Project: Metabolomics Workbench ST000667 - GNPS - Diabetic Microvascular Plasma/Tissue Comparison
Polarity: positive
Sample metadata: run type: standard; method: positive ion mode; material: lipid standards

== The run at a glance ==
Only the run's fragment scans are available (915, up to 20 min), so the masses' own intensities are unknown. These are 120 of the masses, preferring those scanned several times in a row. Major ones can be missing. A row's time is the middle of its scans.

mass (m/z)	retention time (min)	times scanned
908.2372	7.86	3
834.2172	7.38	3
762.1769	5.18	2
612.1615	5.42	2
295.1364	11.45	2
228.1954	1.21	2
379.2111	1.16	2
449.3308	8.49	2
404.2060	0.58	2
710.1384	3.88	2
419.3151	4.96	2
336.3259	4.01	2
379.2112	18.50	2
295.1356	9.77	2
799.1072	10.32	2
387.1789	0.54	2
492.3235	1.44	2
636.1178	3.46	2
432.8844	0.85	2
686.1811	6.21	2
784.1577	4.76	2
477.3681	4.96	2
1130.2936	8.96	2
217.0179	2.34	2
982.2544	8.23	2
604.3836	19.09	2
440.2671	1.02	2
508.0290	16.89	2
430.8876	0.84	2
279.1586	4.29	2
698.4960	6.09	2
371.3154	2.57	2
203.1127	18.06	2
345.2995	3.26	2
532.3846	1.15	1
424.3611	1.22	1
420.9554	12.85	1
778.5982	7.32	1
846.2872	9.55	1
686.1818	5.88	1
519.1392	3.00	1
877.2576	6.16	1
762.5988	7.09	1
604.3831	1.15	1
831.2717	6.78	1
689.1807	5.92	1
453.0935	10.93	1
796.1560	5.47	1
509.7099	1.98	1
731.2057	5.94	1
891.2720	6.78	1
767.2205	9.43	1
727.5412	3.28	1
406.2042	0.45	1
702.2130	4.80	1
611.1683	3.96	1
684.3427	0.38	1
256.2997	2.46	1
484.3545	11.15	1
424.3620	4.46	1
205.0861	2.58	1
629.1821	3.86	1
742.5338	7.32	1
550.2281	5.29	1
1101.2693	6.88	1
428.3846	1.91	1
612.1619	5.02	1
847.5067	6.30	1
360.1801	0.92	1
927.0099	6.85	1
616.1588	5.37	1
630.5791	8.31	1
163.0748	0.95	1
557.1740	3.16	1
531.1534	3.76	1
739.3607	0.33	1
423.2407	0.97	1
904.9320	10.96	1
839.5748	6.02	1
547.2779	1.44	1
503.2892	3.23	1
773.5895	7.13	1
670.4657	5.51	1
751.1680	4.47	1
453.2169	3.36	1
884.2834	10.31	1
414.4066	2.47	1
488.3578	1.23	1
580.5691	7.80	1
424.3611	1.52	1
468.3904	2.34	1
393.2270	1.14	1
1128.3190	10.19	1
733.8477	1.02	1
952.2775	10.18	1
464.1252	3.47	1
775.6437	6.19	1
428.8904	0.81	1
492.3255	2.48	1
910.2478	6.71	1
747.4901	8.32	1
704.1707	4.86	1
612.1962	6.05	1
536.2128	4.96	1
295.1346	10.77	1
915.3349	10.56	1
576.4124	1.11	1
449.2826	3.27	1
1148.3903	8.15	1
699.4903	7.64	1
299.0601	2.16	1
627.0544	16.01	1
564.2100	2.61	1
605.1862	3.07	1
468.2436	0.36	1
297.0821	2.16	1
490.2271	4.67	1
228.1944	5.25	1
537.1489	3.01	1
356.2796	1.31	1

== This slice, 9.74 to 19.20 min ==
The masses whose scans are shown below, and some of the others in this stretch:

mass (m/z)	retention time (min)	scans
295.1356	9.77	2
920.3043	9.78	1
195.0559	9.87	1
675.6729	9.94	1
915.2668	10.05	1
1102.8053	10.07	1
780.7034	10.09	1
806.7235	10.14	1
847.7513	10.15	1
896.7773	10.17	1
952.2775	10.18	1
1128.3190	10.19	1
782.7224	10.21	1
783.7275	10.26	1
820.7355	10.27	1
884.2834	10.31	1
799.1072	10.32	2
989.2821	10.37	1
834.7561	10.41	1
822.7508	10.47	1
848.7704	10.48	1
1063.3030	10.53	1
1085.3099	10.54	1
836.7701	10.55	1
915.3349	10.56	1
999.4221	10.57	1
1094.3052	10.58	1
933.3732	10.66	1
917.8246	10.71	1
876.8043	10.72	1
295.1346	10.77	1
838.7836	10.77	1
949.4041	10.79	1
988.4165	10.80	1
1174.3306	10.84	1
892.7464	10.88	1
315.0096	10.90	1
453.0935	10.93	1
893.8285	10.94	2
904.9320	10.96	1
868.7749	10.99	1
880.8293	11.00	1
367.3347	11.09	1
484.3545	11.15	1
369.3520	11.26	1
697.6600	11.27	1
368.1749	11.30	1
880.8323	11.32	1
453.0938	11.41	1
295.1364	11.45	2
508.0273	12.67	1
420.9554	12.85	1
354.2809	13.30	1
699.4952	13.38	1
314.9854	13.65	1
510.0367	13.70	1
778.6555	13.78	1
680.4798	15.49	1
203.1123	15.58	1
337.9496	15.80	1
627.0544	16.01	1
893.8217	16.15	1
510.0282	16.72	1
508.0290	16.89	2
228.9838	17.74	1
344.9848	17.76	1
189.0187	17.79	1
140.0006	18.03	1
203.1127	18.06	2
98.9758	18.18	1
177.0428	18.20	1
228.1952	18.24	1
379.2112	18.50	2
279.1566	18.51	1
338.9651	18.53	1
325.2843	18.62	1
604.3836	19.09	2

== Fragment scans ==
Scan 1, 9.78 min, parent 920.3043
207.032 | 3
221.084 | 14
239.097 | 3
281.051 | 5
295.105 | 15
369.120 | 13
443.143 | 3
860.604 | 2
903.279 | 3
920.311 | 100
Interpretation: Reads as siloxane background ion.

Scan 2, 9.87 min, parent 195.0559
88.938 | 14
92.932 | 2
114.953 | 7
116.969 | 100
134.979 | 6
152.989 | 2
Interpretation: Reads as inorganic or metal-containing ion.

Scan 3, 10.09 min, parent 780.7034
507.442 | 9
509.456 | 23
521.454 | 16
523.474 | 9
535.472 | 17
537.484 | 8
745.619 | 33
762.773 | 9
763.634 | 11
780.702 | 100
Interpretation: Lipid: TG 45:1 (C48H90O6, [M+NH4]+). Only the total of carbons and double bonds is known.
Annotated peaks: 780.702 precursor | 537.484 C34H65O4+ | 535.472 C34H63O4+ | 523.474 C33H63O4+ | 521.454 C33H61O4+ | 509.456 C32H61O4+ | 507.442 C32H59O4+

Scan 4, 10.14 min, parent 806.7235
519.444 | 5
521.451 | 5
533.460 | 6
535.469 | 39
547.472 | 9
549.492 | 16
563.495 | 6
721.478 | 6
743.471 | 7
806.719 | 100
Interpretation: Lipid: TG 47:2 (C50H92O6, [M+NH4]+).
Annotated peaks: 806.719 precursor | 547.472 C35H63O4+ | 535.469 C34H63O4+

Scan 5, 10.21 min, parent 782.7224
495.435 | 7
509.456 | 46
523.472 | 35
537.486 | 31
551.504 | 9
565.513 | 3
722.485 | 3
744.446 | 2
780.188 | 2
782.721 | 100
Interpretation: triacylglycerol; TG 45:0; C48H92O6; [M+NH4]+. Sum composition; the individual chains are not resolved.
Annotated peaks: 782.721 precursor | 565.513 C36H69O4+ | 551.504 C35H67O4+ | 537.486 C34H65O4+ | 523.472 C33H63O4+ | 509.456 C32H61O4+

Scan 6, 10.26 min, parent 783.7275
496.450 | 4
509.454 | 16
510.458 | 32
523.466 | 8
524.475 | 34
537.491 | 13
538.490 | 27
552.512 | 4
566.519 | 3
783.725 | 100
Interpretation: Composition C48H96NO6+; not identified further. The selected precursor is its M+1 isotope peak.

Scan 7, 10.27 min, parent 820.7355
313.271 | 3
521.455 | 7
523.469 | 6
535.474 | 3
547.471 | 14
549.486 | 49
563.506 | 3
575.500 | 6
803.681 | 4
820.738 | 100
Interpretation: Lipid: TG 48:2 (C51H94O6, [M+NH4]+).
Annotated peaks: 820.738 precursor | 575.500 C37H67O4+ | 563.506 C36H67O4+ | 549.486 C35H65O4+ | 547.471 C35H63O4+ | 535.474 C34H63O4+ | 523.469 C33H63O4+ | 521.455 C33H61O4+ | 313.271 C19H37O3+

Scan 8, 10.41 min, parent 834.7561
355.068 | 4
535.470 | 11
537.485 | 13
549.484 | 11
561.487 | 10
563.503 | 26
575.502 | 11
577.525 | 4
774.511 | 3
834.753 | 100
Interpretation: Level 3: TG 49:2 | C52H96O6 | [M+NH4]+. Sum composition; the individual chains are not resolved.
Annotated peaks: 834.753 precursor | 575.502 C37H67O4+ | 563.503 C36H67O4+ | 561.487 C36H65O4+ | 549.484 C35H65O4+ | 537.485 C34H65O4+ | 535.470 C34H63O4+

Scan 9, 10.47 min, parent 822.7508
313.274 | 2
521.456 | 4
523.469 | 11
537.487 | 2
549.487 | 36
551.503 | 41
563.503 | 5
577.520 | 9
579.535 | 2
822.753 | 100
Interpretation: Level 3: TG 48:1 | C51H96O6 | [M+NH4]+.
Annotated peaks: 822.753 precursor | 579.535 C37H71O4+ | 577.520 C37H69O4+ | 563.503 C36H67O4+ | 551.503 C35H67O4+ | 549.487 C35H65O4+ | 537.487 C34H65O4+ | 523.469 C33H63O4+ | 521.456 C33H61O4+ | 313.274 C19H37O3+

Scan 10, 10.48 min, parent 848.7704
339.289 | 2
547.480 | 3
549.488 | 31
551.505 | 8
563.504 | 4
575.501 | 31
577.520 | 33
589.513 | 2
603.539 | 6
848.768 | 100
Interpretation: Level 3: TG 50:2 | C53H98O6 | [M+NH4]+.
Annotated peaks: 848.768 precursor | 577.520 C37H69O4+ | 575.501 C37H67O4+ | 563.504 C36H67O4+ | 551.505 C35H67O4+ | 549.488 C35H65O4+ | 339.289 C21H39O3+

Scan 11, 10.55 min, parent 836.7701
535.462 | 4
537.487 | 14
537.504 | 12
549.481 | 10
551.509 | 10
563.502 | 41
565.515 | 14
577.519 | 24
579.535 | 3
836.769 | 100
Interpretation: Level 3: TG 49:1 | C52H98O6 | [M+NH4]+.
Annotated peaks: 836.769 precursor | 579.535 C37H71O4+ | 577.519 C37H69O4+ | 565.515 C36H69O4+ | 563.502 C36H67O4+ | 537.487 C34H65O4+

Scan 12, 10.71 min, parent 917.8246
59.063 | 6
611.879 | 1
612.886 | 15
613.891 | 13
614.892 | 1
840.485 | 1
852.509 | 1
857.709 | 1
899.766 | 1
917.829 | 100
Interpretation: Composition C57H109N2O6+; not identified further. This ion alone may not settle the call.

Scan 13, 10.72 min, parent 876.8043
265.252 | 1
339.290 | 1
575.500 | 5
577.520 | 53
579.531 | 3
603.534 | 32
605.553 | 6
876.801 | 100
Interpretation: Level 3: TG 52:2 | C55H102O6 | [M+NH4]+.
Annotated peaks: 876.801 precursor | 605.553 C39H73O4+ | 603.534 C39H71O4+ | 579.531 C37H71O4+ | 577.520 C37H69O4+ | 575.500 C37H67O4+

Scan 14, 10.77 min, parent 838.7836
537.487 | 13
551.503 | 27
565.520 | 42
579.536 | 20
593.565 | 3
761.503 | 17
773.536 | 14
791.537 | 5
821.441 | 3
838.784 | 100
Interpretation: Lipid: TG 49:0 (C52H100O6, [M+NH4]+). Only the total of carbons and double bonds is known.
Annotated peaks: 838.784 precursor | 579.536 C37H71O4+ | 565.520 C36H69O4+ | 551.503 C35H67O4+ | 537.487 C34H65O4+

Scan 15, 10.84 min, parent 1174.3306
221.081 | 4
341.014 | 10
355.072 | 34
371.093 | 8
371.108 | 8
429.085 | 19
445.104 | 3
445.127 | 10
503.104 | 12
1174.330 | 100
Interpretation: Reads as siloxane background ion. A better scan would help confirm this.

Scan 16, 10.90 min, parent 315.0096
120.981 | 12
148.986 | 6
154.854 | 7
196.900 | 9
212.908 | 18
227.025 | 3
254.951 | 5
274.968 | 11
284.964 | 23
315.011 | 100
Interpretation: Reads as inorganic or metal-containing ion.

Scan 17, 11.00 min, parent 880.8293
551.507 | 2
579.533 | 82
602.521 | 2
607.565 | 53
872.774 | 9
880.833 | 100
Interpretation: Lipid: TG 52:0 (C55H106O6, [M+NH4]+). Only the total of carbons and double bonds is known.
Annotated peaks: 880.833 precursor | 607.565 C39H75O4+ | 579.533 C37H71O4+

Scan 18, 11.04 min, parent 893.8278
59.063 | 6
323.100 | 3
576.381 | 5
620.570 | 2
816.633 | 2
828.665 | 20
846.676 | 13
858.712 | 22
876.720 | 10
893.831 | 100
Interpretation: Tentative composition C56H110NO6+. The selected precursor is its M+1 isotope peak.

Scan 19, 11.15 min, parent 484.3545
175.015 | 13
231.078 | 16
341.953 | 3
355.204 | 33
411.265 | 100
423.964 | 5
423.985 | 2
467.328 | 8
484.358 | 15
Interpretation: Candidate ion formulas, none certain: C27H51NO4P+ 0.16.

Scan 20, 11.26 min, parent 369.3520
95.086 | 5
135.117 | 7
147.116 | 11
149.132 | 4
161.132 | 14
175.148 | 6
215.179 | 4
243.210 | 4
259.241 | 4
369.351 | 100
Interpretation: Composition C27H45+; not identified further. Likely class: Steroids and steroid derivatives.
Annotated peaks: 369.351 precursor | 259.241 C19H31+ | 243.210 C18H27+ | 215.179 C16H23+ | 175.148 C13H19+ | 161.132 C12H17+ | 149.132 C11H17+ | 147.116 C11H15+ | 135.117 C10H15+ | 95.086 C7H11+

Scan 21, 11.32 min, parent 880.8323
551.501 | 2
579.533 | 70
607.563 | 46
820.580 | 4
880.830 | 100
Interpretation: Level 3: TG 52:0 | C55H106O6 | [M+NH4]+. Sum composition; the individual chains are not resolved.
Annotated peaks: 880.830 precursor | 607.563 C39H75O4+ | 579.533 C37H71O4+

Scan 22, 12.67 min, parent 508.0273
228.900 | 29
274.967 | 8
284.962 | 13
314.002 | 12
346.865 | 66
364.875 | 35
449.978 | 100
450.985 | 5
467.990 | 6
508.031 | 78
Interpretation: Reads as inorganic or metal-containing ion.

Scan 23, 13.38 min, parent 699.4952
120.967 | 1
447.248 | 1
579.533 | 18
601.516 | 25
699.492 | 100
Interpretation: Likely formula C37H73O8P ([M+Na]+, ion C37H73NaO8P+).
Annotated peaks: 699.492 precursor | 601.516 C37H70NaO4+ loss of H3PO4 | 579.533 C35H72NaO4+

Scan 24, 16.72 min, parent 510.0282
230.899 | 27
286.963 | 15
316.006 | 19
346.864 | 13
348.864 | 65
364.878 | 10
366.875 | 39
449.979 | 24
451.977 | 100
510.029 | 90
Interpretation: Reads as inorganic or metal-containing ion.

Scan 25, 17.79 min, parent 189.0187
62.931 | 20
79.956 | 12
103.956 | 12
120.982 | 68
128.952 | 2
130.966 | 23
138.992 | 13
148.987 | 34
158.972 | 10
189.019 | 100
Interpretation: Reads as inorganic or metal-containing ion.

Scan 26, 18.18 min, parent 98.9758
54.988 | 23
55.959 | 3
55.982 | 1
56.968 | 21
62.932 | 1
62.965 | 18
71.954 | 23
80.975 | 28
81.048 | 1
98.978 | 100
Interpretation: Reads as inorganic or metal-containing ion.

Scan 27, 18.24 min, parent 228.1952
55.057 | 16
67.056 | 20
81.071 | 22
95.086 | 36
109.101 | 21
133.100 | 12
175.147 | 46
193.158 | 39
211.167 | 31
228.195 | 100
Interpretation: Composition C13H26NO2+; not identified further. Likely class: Fatty Acyls.
Annotated peaks: 228.195 precursor | 211.167 C13H23O2+ loss of NH3 | 193.158 C13H21O+ loss of H2O + NH3 | 175.147 C13H19+ loss of 2 H2O + NH3 | 133.100 C10H13+ | 109.101 C8H13+ | 95.086 C7H11+

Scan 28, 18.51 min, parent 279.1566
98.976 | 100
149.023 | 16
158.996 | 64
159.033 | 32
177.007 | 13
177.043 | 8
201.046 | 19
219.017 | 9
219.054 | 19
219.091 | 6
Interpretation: Reads as calcium adduct ion (CaC10H27N2O4+).

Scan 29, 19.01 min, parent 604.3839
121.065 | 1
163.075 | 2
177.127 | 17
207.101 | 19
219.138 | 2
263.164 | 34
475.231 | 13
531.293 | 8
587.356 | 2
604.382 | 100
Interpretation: [M+NH4]+ of C34H50O8: Cc1cc(CCC(=O)OCCOCCOCCOC(=O)CCc2cc(C)c(O)c(C(C)(C)C)c2)cc(C(C)(C)C)c1O, or an isomer much like it.
Chance of each structure for C34H50O8 [M+NH4]+: Cc1cc(CCC(=O)OCCOCCOCCOC(=O)CCc2cc(C)c(O)c(C(C)(C)C)c2)cc(C(C)(C)C)c1O (42%) | Cc1cc(O)c(C(C)(C)C)cc1CCC(=O)OCCOCCOCCOC(=O)CCc1cc(C(C)(C)C)c(O)cc1C (5%) | none of these (53%)
Annotated peaks: 604.382 precursor | 587.356 C34H51O8+ loss of NH3 | 531.293 C30H43O8+ loss of C4H11N | 475.231 C26H35O8+ | 263.164 C16H23O3+ | 219.138 C14H19O2+ | 207.101 C12H15O3+ | 177.127 C12H17O+ | 163.075 C10H11O2+ | 121.065 C8H9O+

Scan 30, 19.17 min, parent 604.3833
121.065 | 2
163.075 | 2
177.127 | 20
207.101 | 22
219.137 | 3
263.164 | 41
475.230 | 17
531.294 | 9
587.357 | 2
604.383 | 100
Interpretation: [M+NH4]+ of C34H50O8: Cc1cc(CCC(=O)OCCOCCOCCOC(=O)CCc2cc(C)c(O)c(C(C)(C)C)c2)cc(C(C)(C)C)c1O, or an isomer much like it. Likely class: Benzene and substituted derivatives.
Chance of each structure for C34H50O8 [M+NH4]+: Cc1cc(CCC(=O)OCCOCCOCCOC(=O)CCc2cc(C)c(O)c(C(C)(C)C)c2)cc(C(C)(C)C)c1O (42%) | Cc1cc(O)c(C(C)(C)C)cc1CCC(=O)OCCOCCOCCOC(=O)CCc1cc(C(C)(C)C)c(O)cc1C (5%) | none of these (53%)
Annotated peaks: 604.383 precursor | 587.357 C34H51O8+ loss of NH3 | 531.294 C30H43O8+ loss of C4H11N | 475.230 C26H35O8+ | 263.164 C16H23O3+ | 219.137 C14H19O2+ | 207.101 C12H15O3+ | 177.127 C12H17O+ | 163.075 C10H11O2+ | 121.065 C8H9O+

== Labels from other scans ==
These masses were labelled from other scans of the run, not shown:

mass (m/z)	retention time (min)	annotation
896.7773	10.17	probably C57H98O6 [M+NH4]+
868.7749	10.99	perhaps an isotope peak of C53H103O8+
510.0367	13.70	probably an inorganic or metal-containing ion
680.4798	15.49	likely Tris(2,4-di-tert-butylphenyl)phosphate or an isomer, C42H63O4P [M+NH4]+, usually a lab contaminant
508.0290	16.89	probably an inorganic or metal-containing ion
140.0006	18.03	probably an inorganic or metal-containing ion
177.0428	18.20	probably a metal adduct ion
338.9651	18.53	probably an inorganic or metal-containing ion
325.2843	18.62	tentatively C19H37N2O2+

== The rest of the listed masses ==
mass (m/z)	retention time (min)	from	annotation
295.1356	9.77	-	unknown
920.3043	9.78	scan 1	probably a siloxane background ion
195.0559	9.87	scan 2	probably an inorganic or metal-containing ion
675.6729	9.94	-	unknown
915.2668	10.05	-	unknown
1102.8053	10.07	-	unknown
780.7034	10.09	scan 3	TG 45:1, C48H90O6 [M+NH4]+
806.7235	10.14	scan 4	TG 47:2, C50H92O6 [M+NH4]+
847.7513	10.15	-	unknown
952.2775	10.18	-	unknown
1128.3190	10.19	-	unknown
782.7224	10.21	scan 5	TG 45:0, C48H92O6 [M+NH4]+
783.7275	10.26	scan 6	perhaps an isotope peak of C48H96NO6+
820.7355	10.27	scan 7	TG 48:2, C51H94O6 [M+NH4]+
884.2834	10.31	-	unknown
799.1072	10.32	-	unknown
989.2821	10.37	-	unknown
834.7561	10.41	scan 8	TG 49:2, C52H96O6 [M+NH4]+
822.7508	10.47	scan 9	TG 48:1, C51H96O6 [M+NH4]+
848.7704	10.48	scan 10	TG 50:2, C53H98O6 [M+NH4]+
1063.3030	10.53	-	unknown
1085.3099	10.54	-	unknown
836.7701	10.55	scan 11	TG 49:1, C52H98O6 [M+NH4]+
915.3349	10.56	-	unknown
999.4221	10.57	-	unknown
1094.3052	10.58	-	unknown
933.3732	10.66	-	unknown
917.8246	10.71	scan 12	probably C57H109N2O6+
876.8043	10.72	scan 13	TG 52:2, C55H102O6 [M+NH4]+
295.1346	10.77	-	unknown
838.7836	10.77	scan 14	TG 49:0, C52H100O6 [M+NH4]+
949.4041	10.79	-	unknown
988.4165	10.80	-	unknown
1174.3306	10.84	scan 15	probably a siloxane background ion
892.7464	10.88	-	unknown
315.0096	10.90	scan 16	probably an inorganic or metal-containing ion
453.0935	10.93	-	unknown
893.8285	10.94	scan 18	perhaps an isotope peak of C56H110NO6+
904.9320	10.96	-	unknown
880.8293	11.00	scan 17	TG 52:0, C55H106O6 [M+NH4]+
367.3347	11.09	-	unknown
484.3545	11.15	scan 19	unknown
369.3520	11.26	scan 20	C27H45+
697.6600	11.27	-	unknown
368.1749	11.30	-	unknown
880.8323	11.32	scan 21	TG 52:0, C55H106O6 [M+NH4]+
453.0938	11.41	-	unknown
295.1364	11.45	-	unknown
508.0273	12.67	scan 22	probably an inorganic or metal-containing ion
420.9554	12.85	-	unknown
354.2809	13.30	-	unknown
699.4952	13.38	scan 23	probably C37H73O8P [M+Na]+
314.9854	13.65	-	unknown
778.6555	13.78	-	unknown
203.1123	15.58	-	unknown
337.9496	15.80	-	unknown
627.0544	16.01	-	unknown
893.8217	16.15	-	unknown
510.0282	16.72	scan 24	probably an inorganic or metal-containing ion
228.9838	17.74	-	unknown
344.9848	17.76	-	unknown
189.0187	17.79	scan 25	probably an inorganic or metal-containing ion
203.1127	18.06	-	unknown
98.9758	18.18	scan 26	probably an inorganic or metal-containing ion
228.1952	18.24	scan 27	C13H26NO2+
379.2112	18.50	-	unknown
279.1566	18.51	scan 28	probably a calcium adduct ion
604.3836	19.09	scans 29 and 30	Cc1cc(CCC(=O)OCCOCCOCCOC(=O)CCc2cc(C)c(O)c(C(C)(C)C)c2)cc(C(C)(C)C)c1O or an isomer, C34H50O8 [M+NH4]+, usually a lab contaminant